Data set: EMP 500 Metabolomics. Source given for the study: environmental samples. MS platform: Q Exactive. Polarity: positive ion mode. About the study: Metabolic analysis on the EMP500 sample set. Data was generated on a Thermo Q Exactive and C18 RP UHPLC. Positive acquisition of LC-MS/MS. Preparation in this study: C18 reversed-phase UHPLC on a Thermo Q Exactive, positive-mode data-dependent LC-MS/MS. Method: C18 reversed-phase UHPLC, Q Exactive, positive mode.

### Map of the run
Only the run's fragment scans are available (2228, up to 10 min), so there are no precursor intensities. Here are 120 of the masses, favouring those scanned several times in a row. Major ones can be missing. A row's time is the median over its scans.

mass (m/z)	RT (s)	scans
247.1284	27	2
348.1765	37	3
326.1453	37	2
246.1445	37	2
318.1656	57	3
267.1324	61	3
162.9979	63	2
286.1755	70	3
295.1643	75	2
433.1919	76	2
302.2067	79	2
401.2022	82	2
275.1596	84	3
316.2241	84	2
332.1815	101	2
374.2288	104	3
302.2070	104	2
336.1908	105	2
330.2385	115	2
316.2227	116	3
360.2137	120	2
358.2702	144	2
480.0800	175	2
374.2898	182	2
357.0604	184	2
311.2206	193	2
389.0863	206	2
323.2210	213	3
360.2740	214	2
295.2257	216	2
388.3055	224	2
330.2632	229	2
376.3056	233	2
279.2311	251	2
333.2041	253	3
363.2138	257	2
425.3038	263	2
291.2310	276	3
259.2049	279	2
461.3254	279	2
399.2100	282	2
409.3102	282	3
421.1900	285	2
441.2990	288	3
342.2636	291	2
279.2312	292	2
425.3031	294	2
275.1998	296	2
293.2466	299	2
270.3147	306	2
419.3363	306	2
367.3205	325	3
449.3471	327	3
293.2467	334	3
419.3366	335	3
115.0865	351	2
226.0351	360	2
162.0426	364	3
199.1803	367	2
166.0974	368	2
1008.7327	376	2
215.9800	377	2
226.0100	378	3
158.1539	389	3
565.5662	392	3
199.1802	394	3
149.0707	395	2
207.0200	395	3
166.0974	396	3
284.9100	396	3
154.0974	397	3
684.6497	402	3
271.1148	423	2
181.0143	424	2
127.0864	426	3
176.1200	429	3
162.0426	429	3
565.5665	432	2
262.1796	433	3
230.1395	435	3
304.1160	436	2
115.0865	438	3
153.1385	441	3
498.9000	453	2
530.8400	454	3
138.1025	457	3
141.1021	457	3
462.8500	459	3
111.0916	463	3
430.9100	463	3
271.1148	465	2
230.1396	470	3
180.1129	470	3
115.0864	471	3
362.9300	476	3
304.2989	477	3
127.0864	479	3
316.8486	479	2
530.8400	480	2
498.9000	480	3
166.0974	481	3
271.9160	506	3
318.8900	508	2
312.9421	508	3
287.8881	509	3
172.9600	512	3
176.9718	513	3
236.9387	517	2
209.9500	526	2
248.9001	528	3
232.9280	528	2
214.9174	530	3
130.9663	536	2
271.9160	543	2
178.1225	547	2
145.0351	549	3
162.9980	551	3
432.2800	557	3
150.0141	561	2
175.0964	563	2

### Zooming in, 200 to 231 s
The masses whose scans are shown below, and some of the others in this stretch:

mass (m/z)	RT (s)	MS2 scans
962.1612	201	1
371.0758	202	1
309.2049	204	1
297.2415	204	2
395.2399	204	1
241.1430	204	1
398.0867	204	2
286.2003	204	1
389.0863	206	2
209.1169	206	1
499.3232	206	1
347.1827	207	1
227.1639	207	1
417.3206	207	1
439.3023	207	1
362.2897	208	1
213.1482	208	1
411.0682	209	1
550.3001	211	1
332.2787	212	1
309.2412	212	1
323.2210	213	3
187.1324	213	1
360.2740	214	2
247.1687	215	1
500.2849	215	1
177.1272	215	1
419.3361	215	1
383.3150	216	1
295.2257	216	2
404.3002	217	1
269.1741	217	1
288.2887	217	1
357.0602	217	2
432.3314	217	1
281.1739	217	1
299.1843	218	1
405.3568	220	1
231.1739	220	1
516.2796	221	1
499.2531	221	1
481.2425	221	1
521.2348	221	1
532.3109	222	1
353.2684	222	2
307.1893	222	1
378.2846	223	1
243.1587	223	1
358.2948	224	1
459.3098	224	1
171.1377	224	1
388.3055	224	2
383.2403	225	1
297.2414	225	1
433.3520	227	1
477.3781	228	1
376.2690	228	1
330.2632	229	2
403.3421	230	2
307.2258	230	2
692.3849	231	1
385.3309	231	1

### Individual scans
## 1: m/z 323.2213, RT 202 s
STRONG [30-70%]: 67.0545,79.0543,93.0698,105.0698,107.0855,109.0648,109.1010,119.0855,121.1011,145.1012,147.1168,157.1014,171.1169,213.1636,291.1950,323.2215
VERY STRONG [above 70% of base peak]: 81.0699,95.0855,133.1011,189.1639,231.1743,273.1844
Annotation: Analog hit: FA 18:3;O2 | [M+H-H2O]+ | delta +30.0106 | +CH2O. Ion formula C19H31O4+. The scaffold is a hypothesis.
Fragment ions:
  323.2215: precursor
  157.1014: C12H13+
  147.1168: C11H15+
  145.1012: C11H13+
  133.1011: C10H13+
  121.1011: C9H13+
  119.0855: C9H11+
  109.1010: C8H13+
  109.0648: C7H9O+
  107.0855: C8H11+
  105.0698: C8H9+
  95.0855: C7H11+
  93.0698: C7H9+
  81.0699: C6H9+
  79.0543: C6H7+
  67.0545: C5H7+

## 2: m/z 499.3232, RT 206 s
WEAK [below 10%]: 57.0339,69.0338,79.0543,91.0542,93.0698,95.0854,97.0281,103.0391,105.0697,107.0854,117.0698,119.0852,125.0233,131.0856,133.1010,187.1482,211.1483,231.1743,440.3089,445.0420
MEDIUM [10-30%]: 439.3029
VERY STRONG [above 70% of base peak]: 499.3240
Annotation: Ion C25H48NaO8+, likely [M+Na]+ of C25H48O8; structure open. This scan alone may not settle the call.
Candidates for C25H48O8 [M+Na]+, with the chance of each:
  Tetrasclerol A, CCCCCCCCC(O)C(O)CCC(O)C(O)CCCC(CCCCC(=O)O)OC(C)=O 0.20
  not listed 0.80
Fragment ions:
  499.3240: precursor
  439.3029: C23H44NaO6+ loss of C2H4O2
  231.1743: C16H23O+
  211.1483: C16H19+
  187.1482: C14H19+
  133.1010: C10H13+
  131.0856: C10H11+
  125.0233: C6H5O3+
  119.0852: C9H11+
  117.0698: C9H9+
  107.0854: C8H11+
  105.0697: C8H9+
  103.0391: C4H7O3+
  97.0281: C5H5O2+
  95.0854: C7H11+
  93.0698: C7H9+
  91.0542: C7H7+
  79.0543: C6H7+
  69.0338: C4H5O+
  57.0339: C3H5O+

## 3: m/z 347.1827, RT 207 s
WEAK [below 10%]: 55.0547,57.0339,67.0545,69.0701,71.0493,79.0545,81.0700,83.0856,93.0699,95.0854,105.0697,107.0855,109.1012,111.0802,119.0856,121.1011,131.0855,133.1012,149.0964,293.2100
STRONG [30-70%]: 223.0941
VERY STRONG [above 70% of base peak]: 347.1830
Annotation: Ion formula probably C18H28NaO5+.
Fragment ions:
  347.1830: precursor
  223.0941: C10H16NaO4+
  149.0964: C10H13O+
  133.1012: C10H13+
  131.0855: C10H11+
  121.1011: C9H13+
  119.0856: C9H11+
  111.0802: C7H11O+
  109.1012: C8H13+
  107.0855: C8H11+
  105.0697: C8H9+
  95.0854: C7H11+
  93.0699: C7H9+
  83.0856: C6H11+
  81.0700: C6H9+
  79.0545: C6H7+
  71.0493: C4H7O+
  69.0701: C5H9+
  67.0545: C5H7+
  57.0339: C3H5O+
  55.0547: C4H7+

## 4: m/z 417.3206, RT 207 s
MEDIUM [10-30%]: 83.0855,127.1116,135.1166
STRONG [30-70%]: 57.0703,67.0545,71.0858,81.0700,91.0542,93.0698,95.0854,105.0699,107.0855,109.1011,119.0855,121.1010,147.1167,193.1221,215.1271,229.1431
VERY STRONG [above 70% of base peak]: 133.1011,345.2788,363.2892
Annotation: Ion formula probably C23H45O6+.
Fragment ions:
  363.2892: C23H39O3+ loss of 3 H2O
  345.2788: C23H37O2+
  229.1431: C12H21O4+
  215.1271: C11H19O4+
  193.1221: C12H17O2+
  147.1167: C11H15+
  135.1166: C10H15+
  133.1011: C10H13+
  127.1116: C8H15O+
  121.1010: C9H13+
  119.0855: C9H11+
  109.1011: C8H13+
  107.0855: C8H11+
  105.0699: C8H9+
  95.0854: C7H11+
  93.0698: C7H9+
  91.0542: C7H7+
  83.0855: C6H11+
  81.0700: C6H9+
  71.0858: C5H11+
  67.0545: C5H7+
  57.0703: C4H9+

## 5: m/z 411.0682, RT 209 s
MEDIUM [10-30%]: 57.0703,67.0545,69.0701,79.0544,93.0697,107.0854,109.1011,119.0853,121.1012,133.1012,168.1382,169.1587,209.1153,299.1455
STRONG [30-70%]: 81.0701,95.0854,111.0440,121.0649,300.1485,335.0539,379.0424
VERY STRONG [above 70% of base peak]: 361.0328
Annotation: Ion formula probably C19H16NaO9+.
Fragment ions:
  379.0424: C18H12NaO8+ loss of CH4O
  121.0649: C8H9O+
  119.0853: C9H11+
  111.0440: C6H7O2+
  107.0854: C8H11+
  95.0854: C7H11+
  93.0697: C7H9+
  81.0701: C6H9+
  79.0544: C6H7+
  69.0701: C5H9+
  67.0545: C5H7+
  57.0703: C4H9+

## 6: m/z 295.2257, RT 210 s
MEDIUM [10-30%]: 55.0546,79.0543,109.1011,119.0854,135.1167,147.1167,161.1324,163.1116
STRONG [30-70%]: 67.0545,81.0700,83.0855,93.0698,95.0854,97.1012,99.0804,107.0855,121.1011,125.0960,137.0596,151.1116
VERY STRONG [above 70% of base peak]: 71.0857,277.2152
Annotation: The ion is C18H31O3+.
Fragment ions:
  277.2152: C18H29O2+ loss of H2O
  163.1116: C11H15O+
  161.1324: C12H17+
  151.1116: C10H15O+
  147.1167: C11H15+
  137.0596: C8H9O2+
  135.1167: C10H15+
  125.0960: C8H13O+
  121.1011: C9H13+
  119.0854: C9H11+
  109.1011: C8H13+
  107.0855: C8H11+
  99.0804: C6H11O+
  97.1012: C7H13+
  95.0854: C7H11+
  93.0698: C7H9+
  83.0855: C6H11+
  81.0700: C6H9+
  79.0543: C6H7+
  71.0857: C5H11+
  67.0545: C5H7+
  55.0546: C4H7+

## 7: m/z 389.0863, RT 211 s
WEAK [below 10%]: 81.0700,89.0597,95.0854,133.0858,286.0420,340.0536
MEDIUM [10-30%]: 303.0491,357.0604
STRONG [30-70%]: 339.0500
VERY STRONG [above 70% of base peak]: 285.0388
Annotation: Likely 9'-methylprotocetraric acid, COCc1c(O)c(C(=O)O)c(C)c2c1OC(=O)c1c(C)cc(O)c(C=O)c1O2 or a close isomer (C19H16O9, [M+H]+).
Candidates for C19H16O9 [M+H]+, with the chance of each:
  9'-methylprotocetraric acid, COCc1c(O)c(C(=O)O)c(C)c2c1OC(=O)c1c(C)cc(O)c(C=O)c1O2 0.43
  not listed 0.57
Fragment ions:
  357.0604: C18H13O8+ loss of CH4O
  339.0500: C18H11O7+
  303.0491: C15H11O7+ loss of C4H6O2
  285.0388: C15H9O6+
  89.0597: C4H9O2+

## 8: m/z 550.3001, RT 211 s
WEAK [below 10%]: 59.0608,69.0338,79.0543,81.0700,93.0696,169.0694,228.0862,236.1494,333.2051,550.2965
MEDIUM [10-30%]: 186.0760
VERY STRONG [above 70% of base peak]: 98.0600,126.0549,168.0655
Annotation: Formula candidates: C29H44NO9+, score 0.82. Assuming C29H44NO9+: assigned product ions: 186.0760 C8H12NO4+, 168.0655 C8H10NO3+.

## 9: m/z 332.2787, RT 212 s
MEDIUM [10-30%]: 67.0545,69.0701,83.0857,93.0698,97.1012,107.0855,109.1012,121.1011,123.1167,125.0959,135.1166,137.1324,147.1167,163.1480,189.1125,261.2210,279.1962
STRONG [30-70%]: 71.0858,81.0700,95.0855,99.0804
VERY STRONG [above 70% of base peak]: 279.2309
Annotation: Ion C18H38NO4+, likely [M+NH4]+ of C18H34O4; structure open.
Fragment ions:
  279.2309: C18H31O2+ loss of 2 H2O + NH3
  261.2210: C18H29O+
  189.1125: C9H17O4+
  163.1480: C12H19+
  147.1167: C11H15+
  137.1324: C10H17+
  135.1166: C10H15+
  125.0959: C8H13O+
  123.1167: C9H15+
  121.1011: C9H13+
  109.1012: C8H13+
  107.0855: C8H11+
  99.0804: C6H11O+
  97.1012: C7H13+
  95.0855: C7H11+
  93.0698: C7H9+
  83.0857: C6H11+
  81.0700: C6H9+
  71.0858: C5H11+
  69.0701: C5H9+
  67.0545: C5H7+

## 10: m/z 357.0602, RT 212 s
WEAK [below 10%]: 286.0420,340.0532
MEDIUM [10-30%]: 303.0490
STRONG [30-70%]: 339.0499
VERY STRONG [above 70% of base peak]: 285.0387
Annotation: The ion is C18H13O8+.
Fragment ions:
  339.0499: C18H11O7+ loss of H2O
  303.0490: C15H11O7+ loss of C3H2O
  285.0387: C15H9O6+ loss of C3H4O2

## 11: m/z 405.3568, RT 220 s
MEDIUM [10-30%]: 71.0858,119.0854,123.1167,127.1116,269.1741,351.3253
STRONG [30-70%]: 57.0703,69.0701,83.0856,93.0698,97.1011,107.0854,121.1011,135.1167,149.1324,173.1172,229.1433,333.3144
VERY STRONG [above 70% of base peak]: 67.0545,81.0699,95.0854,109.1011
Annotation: Losses from the precursor: 3 H2O to 351.3253. Formula candidates: C23H49O5+, score 0.68. The first would be C23H48O5 as [M+H]+. Assuming C23H49O5+: fragments: 351.3253 C23H43O2+, 333.3144 C23H41O+, 173.1172 C9H17O3+, 149.1324 C11H17+, 135.1167 C10H15+, 127.1116 C8H15O+, 123.1167 C9H15+, 121.1011 C9H13+, 119.0854 C9H11+, 109.1011 C8H13+, 107.0854 C8H11+, 97.1011 C7H13+, 95.0854 C7H11+, 93.0698 C7H9+, 83.0856 C6H11+, 81.0699 C6H9+, 71.0858 C5H11+, 69.0701 C5H9+, 67.0545 C5H7+, 57.0703 C4H9+.

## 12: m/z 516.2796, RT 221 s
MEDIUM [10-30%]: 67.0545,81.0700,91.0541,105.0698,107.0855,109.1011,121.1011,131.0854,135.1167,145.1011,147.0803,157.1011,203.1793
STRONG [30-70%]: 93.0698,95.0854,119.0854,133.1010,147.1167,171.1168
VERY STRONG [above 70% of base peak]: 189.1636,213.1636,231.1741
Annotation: Ion C25H42NO10+, likely [M+NH4]+ of C25H38O10; structure open.
Fragment ions:
  231.1741: C16H23O+
  213.1636: C16H21+
  203.1793: C15H23+
  189.1636: C14H21+
  171.1168: C13H15+
  157.1011: C12H13+
  147.1167: C11H15+
  147.0803: C10H11O+
  145.1011: C11H13+
  135.1167: C10H15+
  133.1010: C10H13+
  131.0854: C10H11+
  121.1011: C9H13+
  119.0854: C9H11+
  109.1011: C8H13+
  107.0855: C8H11+
  105.0698: C8H9+
  95.0854: C7H11+
  93.0698: C7H9+
  91.0541: C7H7+
  81.0700: C6H9+
  67.0545: C5H7+

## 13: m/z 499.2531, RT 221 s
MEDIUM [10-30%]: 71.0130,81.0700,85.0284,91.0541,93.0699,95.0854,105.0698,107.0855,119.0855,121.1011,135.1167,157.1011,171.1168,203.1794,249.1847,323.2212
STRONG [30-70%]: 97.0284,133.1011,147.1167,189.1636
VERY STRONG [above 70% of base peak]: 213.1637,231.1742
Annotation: Appears at about the same time as scan 12, and together they fit one molecule, C25H38O10, as [M+NH4]+ there and [M+H]+ here. So this ion is probably C25H39O10+.
Fragment ions:
  323.2212: C19H31O4+
  249.1847: C16H25O2+
  231.1742: C16H23O+
  213.1637: C16H21+
  203.1794: C15H23+
  189.1636: C14H21+
  171.1168: C13H15+
  157.1011: C12H13+
  147.1167: C11H15+
  135.1167: C10H15+
  133.1011: C10H13+
  121.1011: C9H13+
  119.0855: C9H11+
  107.0855: C8H11+
  105.0698: C8H9+
  97.0284: C5H5O2+
  95.0854: C7H11+
  93.0699: C7H9+
  91.0541: C7H7+
  85.0284: C4H5O2+
  81.0700: C6H9+
  71.0130: C3H3O2+

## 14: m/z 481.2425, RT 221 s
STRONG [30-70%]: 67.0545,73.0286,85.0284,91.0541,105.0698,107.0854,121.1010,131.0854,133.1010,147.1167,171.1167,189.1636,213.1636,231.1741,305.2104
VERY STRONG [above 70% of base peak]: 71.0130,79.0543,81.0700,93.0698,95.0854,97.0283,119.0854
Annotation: Appears at about the same time as scan 12, and together they fit one molecule, C25H38O10, as [M+NH4]+ there and [M+H-H2O]+ here. That would make the ion C25H37O9+.
Fragment ions:
  305.2104: C19H29O3+
  231.1741: C16H23O+
  213.1636: C16H21+
  189.1636: C14H21+
  171.1167: C13H15+
  147.1167: C11H15+
  133.1010: C10H13+
  131.0854: C10H11+
  121.1010: C9H13+
  119.0854: C9H11+
  107.0854: C8H11+
  105.0698: C8H9+
  97.0283: C5H5O2+
  95.0854: C7H11+
  93.0698: C7H9+
  91.0541: C7H7+
  85.0284: C4H5O2+
  81.0700: C6H9+
  79.0543: C6H7+
  73.0286: C3H5O2+
  71.0130: C3H3O2+
  67.0545: C5H7+

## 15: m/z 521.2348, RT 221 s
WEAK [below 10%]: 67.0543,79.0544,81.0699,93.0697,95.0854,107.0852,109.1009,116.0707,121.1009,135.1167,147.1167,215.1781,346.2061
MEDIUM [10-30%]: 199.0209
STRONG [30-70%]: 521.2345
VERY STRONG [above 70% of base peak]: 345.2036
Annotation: Elutes with scan 12, and together they fit one molecule, C25H38O10, as [M+NH4]+ there and [M+Na]+ here. So this ion is probably C25H38NaO10+.
Fragment ions:
  521.2345: precursor
  345.2036: C19H30NaO4+
  199.0209: C6H8NaO6+
  135.1167: C10H15+
  107.0852: C8H11+
  95.0854: C7H11+
  81.0699: C6H9+

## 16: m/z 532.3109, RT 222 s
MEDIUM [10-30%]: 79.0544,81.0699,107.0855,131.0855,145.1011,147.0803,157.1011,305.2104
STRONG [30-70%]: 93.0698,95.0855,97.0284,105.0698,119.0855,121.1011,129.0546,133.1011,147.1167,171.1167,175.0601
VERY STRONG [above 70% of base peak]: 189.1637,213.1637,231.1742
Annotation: Ion C26H46NO10+, likely [M+NH4]+ of C26H42O10; structure open.
Fragment ions:
  305.2104: C19H29O3+
  231.1742: C16H23O+
  213.1637: C16H21+
  189.1637: C14H21+
  175.0601: C7H11O5+
  171.1167: C13H15+
  157.1011: C12H13+
  147.1167: C11H15+
  147.0803: C10H11O+
  145.1011: C11H13+
  133.1011: C10H13+
  131.0855: C10H11+
  129.0546: C6H9O3+
  121.1011: C9H13+
  119.0855: C9H11+
  107.0855: C8H11+
  105.0698: C8H9+
  97.0284: C5H5O2+
  95.0855: C7H11+
  93.0698: C7H9+
  81.0699: C6H9+
  79.0544: C6H7+

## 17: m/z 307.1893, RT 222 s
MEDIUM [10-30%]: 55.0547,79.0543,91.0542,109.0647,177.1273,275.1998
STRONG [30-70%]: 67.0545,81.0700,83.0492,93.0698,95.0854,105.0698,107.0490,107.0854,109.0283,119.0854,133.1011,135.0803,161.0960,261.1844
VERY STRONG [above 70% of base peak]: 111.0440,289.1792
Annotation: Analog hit: FA 18:2;O3 | [M+H-2H2O]+ | delta +13.9793 | +O -H2. That gives C18H27O4+. Treat the relationship as a lead only.
Fragment ions:
  289.1792: C18H25O3+ loss of H2O
  261.1844: C17H25O2+ loss of CH2O2
  161.0960: C11H13O+
  135.0803: C9H11O+
  133.1011: C10H13+
  119.0854: C9H11+
  111.0440: C6H7O2+
  109.0647: C7H9O+
  109.0283: C6H5O2+
  107.0854: C8H11+
  107.0490: C7H7O+
  105.0698: C8H9+
  95.0854: C7H11+
  93.0698: C7H9+
  91.0542: C7H7+
  83.0492: C5H7O+
  81.0700: C6H9+
  79.0543: C6H7+
  67.0545: C5H7+
  55.0547: C4H7+

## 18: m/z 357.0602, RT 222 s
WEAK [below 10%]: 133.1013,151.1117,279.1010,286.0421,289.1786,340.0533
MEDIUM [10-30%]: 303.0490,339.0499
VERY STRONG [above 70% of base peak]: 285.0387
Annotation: The ion is C18H13O8+.
Fragment ions:
  339.0499: C18H11O7+ loss of H2O
  303.0490: C15H11O7+ loss of C3H2O
  285.0387: C15H9O6+ loss of C3H4O2

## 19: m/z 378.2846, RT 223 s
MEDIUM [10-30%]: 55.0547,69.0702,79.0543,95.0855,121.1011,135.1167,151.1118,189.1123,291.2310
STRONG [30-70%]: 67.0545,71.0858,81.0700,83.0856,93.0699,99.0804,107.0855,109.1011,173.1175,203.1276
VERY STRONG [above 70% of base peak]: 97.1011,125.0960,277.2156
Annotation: Ion C19H40NO6+, likely [M+NH4]+ of C19H36O6; structure open.
Fragment ions:
  277.2156: C18H29O2+
  203.1276: C10H19O4+
  189.1123: C9H17O4+
  173.1175: C9H17O3+
  151.1118: C10H15O+
  135.1167: C10H15+
  125.0960: C8H13O+
  121.1011: C9H13+
  109.1011: C8H13+
  107.0855: C8H11+
  99.0804: C6H11O+
  97.1011: C7H13+
  95.0855: C7H11+
  93.0699: C7H9+
  83.0856: C6H11+
  81.0700: C6H9+
  79.0543: C6H7+
  71.0858: C5H11+
  69.0702: C5H9+
  67.0545: C5H7+
  55.0547: C4H7+

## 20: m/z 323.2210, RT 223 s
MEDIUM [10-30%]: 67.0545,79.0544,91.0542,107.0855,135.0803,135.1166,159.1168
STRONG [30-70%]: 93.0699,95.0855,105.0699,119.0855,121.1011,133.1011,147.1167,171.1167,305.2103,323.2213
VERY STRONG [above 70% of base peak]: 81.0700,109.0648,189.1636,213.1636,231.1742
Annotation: Ion formula probably C19H31O4+.
Fragment ions:
  323.2213: precursor
  305.2103: C19H29O3+ loss of H2O
  231.1742: C16H23O+ loss of C3H8O3
  213.1636: C16H21+
  189.1636: C14H21+
  171.1167: C13H15+
  159.1168: C12H15+
  147.1167: C11H15+
  135.1166: C10H15+
  135.0803: C9H11O+
  133.1011: C10H13+
  121.1011: C9H13+
  119.0855: C9H11+
  109.0648: C7H9O+
  107.0855: C8H11+
  105.0699: C8H9+
  95.0855: C7H11+
  93.0699: C7H9+
  91.0542: C7H7+
  81.0700: C6H9+
  79.0544: C6H7+
  67.0545: C5H7+

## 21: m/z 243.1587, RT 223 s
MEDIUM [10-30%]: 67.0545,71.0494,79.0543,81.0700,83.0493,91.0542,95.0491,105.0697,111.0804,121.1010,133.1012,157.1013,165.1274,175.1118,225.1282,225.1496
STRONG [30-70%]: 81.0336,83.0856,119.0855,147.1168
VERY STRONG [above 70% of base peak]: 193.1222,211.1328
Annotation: Ion C13H23O4+, likely [M+H]+ of C13H22O4; structure open.
Fragment ions:
  225.1496: C13H21O3+ loss of H2O
  211.1328: C12H19O3+ loss of CH4O
  193.1222: C12H17O2+
  175.1118: C12H15O+
  165.1274: C11H17O+ loss of C2H6O3
  157.1013: C12H13+
  147.1168: C11H15+
  133.1012: C10H13+
  121.1010: C9H13+
  119.0855: C9H11+
  111.0804: C7H11O+
  105.0697: C8H9+
  95.0491: C6H7O+
  91.0542: C7H7+
  83.0856: C6H11+
  83.0493: C5H7O+
  81.0700: C6H9+
  81.0336: C5H5O+
  79.0543: C6H7+
  71.0494: C4H7O+
  67.0545: C5H7+

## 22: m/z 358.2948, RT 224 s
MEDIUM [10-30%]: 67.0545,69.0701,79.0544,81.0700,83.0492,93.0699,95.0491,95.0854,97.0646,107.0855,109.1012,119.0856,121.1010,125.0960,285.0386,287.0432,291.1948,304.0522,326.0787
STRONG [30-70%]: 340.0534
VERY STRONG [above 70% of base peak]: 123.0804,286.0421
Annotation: The ion is C20H40NO4+. Class: Fatty Acyls. This scan alone may not settle the call.
Fragment ions:
  125.0960: C8H13O+
  123.0804: C8H11O+
  121.1010: C9H13+
  119.0856: C9H11+
  109.1012: C8H13+
  107.0855: C8H11+
  97.0646: C6H9O+
  95.0854: C7H11+
  95.0491: C6H7O+
  93.0699: C7H9+
  83.0492: C5H7O+
  81.0700: C6H9+
  79.0544: C6H7+
  69.0701: C5H9+
  67.0545: C5H7+

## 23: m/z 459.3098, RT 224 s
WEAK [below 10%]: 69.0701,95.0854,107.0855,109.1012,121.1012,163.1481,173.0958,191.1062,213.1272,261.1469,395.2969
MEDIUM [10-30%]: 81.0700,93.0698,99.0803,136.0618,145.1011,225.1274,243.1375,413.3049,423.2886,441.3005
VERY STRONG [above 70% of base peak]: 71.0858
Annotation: The ion is C28H43O5+.
Fragment ions:
  441.3005: C28H41O4+ loss of H2O
  423.2886: C28H39O3+ loss of 2 H2O
  413.3049: C27H41O3+ loss of CH2O2
  243.1375: C16H19O2+
  225.1274: C16H17O+
  213.1272: C15H17O+
  191.1062: C12H15O2+
  173.0958: C12H13O+
  163.1481: C12H19+
  145.1011: C11H13+
  121.1012: C9H13+
  109.1012: C8H13+
  107.0855: C8H11+
  99.0803: C6H11O+
  95.0854: C7H11+
  93.0698: C7H9+
  81.0700: C6H9+
  71.0858: C5H11+
  69.0701: C5H9+

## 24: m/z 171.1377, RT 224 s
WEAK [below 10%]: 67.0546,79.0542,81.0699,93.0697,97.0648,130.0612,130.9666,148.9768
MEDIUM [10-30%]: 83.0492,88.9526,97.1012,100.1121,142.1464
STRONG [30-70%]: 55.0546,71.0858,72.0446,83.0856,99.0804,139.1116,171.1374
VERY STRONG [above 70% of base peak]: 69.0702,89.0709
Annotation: Ion C10H19O2+, likely [M+H]+ of C10H18O2; structure open.
Fragment ions:
  171.1374: precursor
  139.1116: C9H15O+ loss of CH4O
  99.0804: C6H11O+ loss of C4H8O
  97.1012: C7H13+ loss of C3H6O2
  97.0648: C6H9O+ loss of C4H10O
  93.0697: C7H9+
  83.0856: C6H11+ loss of C4H8O2
  83.0492: C5H7O+ loss of C5H12O
  81.0699: C6H9+ loss of C4H10O2
  79.0542: C6H7+
  71.0858: C5H11+
  69.0702: C5H9+
  67.0546: C5H7+
  55.0546: C4H7+

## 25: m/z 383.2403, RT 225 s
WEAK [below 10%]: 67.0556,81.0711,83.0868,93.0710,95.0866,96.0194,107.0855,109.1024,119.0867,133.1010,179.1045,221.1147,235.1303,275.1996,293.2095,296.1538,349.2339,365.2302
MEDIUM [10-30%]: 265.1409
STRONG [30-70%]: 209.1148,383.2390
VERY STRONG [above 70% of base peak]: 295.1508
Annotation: Appears at about the same time as scan 19, and together they fit one molecule, C19H36O6, as [M+NH4]+ there and [M+Na]+ here. So this ion is probably C19H36NaO6+.
Fragment ions:
  383.2390: precursor
  365.2302: C19H34NaO5+ loss of H2O
  295.1508: C14H24NaO5+ loss of C5H12O
  275.1996: C18H27O2+
  265.1409: C13H22NaO4+
  235.1303: C12H20NaO3+
  221.1147: C11H18NaO3+
  209.1148: C10H18NaO3+
  179.1045: C9H16NaO2+
  133.1010: C10H13+
  107.0855: C8H11+

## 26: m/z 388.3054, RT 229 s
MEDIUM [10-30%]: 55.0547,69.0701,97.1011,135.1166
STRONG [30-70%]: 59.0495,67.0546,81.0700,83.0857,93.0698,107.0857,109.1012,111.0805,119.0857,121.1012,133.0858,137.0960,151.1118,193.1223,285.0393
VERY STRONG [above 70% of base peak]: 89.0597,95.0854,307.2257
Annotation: Ion C21H42NO5+, likely [M+NH4]+ of C21H38O5; structure open.
Fragment ions:
  307.2257: C19H31O3+
  193.1223: C12H17O2+
  151.1118: C10H15O+
  137.0960: C9H13O+
  135.1166: C10H15+
  121.1012: C9H13+
  119.0857: C9H11+
  111.0805: C7H11O+
  109.1012: C8H13+
  107.0857: C8H11+
  97.1011: C7H13+
  95.0854: C7H11+
  93.0698: C7H9+
  83.0857: C6H11+
  81.0700: C6H9+
  69.0701: C5H9+
  67.0546: C5H7+
  59.0495: C3H7O+
  55.0547: C4H7+

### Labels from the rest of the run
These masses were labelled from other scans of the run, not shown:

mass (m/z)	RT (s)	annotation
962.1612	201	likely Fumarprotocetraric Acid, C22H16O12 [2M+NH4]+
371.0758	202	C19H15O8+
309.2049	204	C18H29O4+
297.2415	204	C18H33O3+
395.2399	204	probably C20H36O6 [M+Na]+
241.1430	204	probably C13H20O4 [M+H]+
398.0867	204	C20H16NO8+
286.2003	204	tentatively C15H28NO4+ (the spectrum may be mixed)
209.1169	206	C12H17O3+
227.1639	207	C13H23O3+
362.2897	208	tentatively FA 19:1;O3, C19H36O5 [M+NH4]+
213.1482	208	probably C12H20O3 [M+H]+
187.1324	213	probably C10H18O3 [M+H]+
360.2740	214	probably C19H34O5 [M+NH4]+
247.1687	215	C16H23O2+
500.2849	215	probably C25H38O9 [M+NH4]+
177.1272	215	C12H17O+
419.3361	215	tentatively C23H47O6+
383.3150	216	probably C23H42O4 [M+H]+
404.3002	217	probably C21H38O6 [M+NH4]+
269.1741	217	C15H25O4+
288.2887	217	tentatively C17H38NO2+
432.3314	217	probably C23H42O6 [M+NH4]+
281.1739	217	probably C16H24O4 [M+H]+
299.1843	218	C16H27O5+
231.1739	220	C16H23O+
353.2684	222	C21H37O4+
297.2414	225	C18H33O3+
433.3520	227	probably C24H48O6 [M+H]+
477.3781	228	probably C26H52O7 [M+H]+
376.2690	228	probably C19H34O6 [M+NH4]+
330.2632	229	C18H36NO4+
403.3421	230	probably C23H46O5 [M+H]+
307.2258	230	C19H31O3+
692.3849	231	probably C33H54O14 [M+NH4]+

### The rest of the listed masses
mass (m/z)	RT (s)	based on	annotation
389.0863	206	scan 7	likely 9'-methylprotocetraric acid or an isomer, C19H16O9 [M+H]+
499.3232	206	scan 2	probably C25H48O8 [M+Na]+
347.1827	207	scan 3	tentatively C18H28NaO5+
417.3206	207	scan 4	tentatively C23H45O6+
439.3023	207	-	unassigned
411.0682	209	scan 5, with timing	probably [M+Na]+ of the molecule that gives 389.0863 (likely 9'-methylprotocetraric acid or an isomer)
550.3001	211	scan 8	unassigned
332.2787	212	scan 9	probably C18H34O4 [M+NH4]+
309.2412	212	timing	probably [M+H-2H2O]+ of the molecule that gives 362.2897 (tentatively FA 19:1;O3)
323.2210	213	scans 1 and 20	C19H31O4+
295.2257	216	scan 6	C18H31O3+
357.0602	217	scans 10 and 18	C18H13O8+
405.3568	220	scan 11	unassigned
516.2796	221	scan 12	probably C25H38O10 [M+NH4]+
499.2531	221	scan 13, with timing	probably [M+H]+ of the molecule that gives 516.2796 (C25H38O10)
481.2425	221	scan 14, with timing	probably [M+H-H2O]+ of the molecule that gives 516.2796 (C25H38O10)
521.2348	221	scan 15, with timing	probably [M+Na]+ of the molecule that gives 516.2796 (C25H38O10)
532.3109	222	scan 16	probably C26H42O10 [M+NH4]+
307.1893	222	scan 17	C18H27O4+
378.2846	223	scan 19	probably C19H36O6 [M+NH4]+
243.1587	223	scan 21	probably C13H22O4 [M+H]+
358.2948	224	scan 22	probably C20H40NO4+
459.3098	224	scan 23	C28H43O5+
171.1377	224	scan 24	probably C10H18O2 [M+H]+
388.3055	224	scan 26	probably C21H38O5 [M+NH4]+
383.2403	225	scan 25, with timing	probably [M+Na]+ of the molecule that gives 378.2846 (C19H36O6)
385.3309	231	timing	probably [M+H-H2O]+ of the molecule that gives 403.3421 (C23H46O5)

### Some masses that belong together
- At 206 s, 2 masses probably come from one molecule, likely 9'-methylprotocetraric acid or an isomer (C19H16O9): 389.0863 [M+H]+ and 411.0682 [M+Na]+.
- At 208 s, 2 masses probably come from one molecule, tentatively FA 19:1;O3 (C19H36O5): 362.2897 [M+NH4]+ and 309.2412 [M+H-2H2O]+.
- At 221 s, 4 masses probably come from one molecule, C25H38O10: 516.2796 [M+NH4]+, 499.2531 [M+H]+, 521.2348 [M+Na]+ and 481.2425 [M+H-H2O]+.
- At 223 s, 2 masses probably come from one molecule, C19H36O6: 378.2846 [M+NH4]+ and 383.2403 [M+Na]+.
- At 230 s, 2 masses probably come from one molecule, C23H46O5: 403.3421 [M+H]+ and 385.3309 [M+H-H2O]+.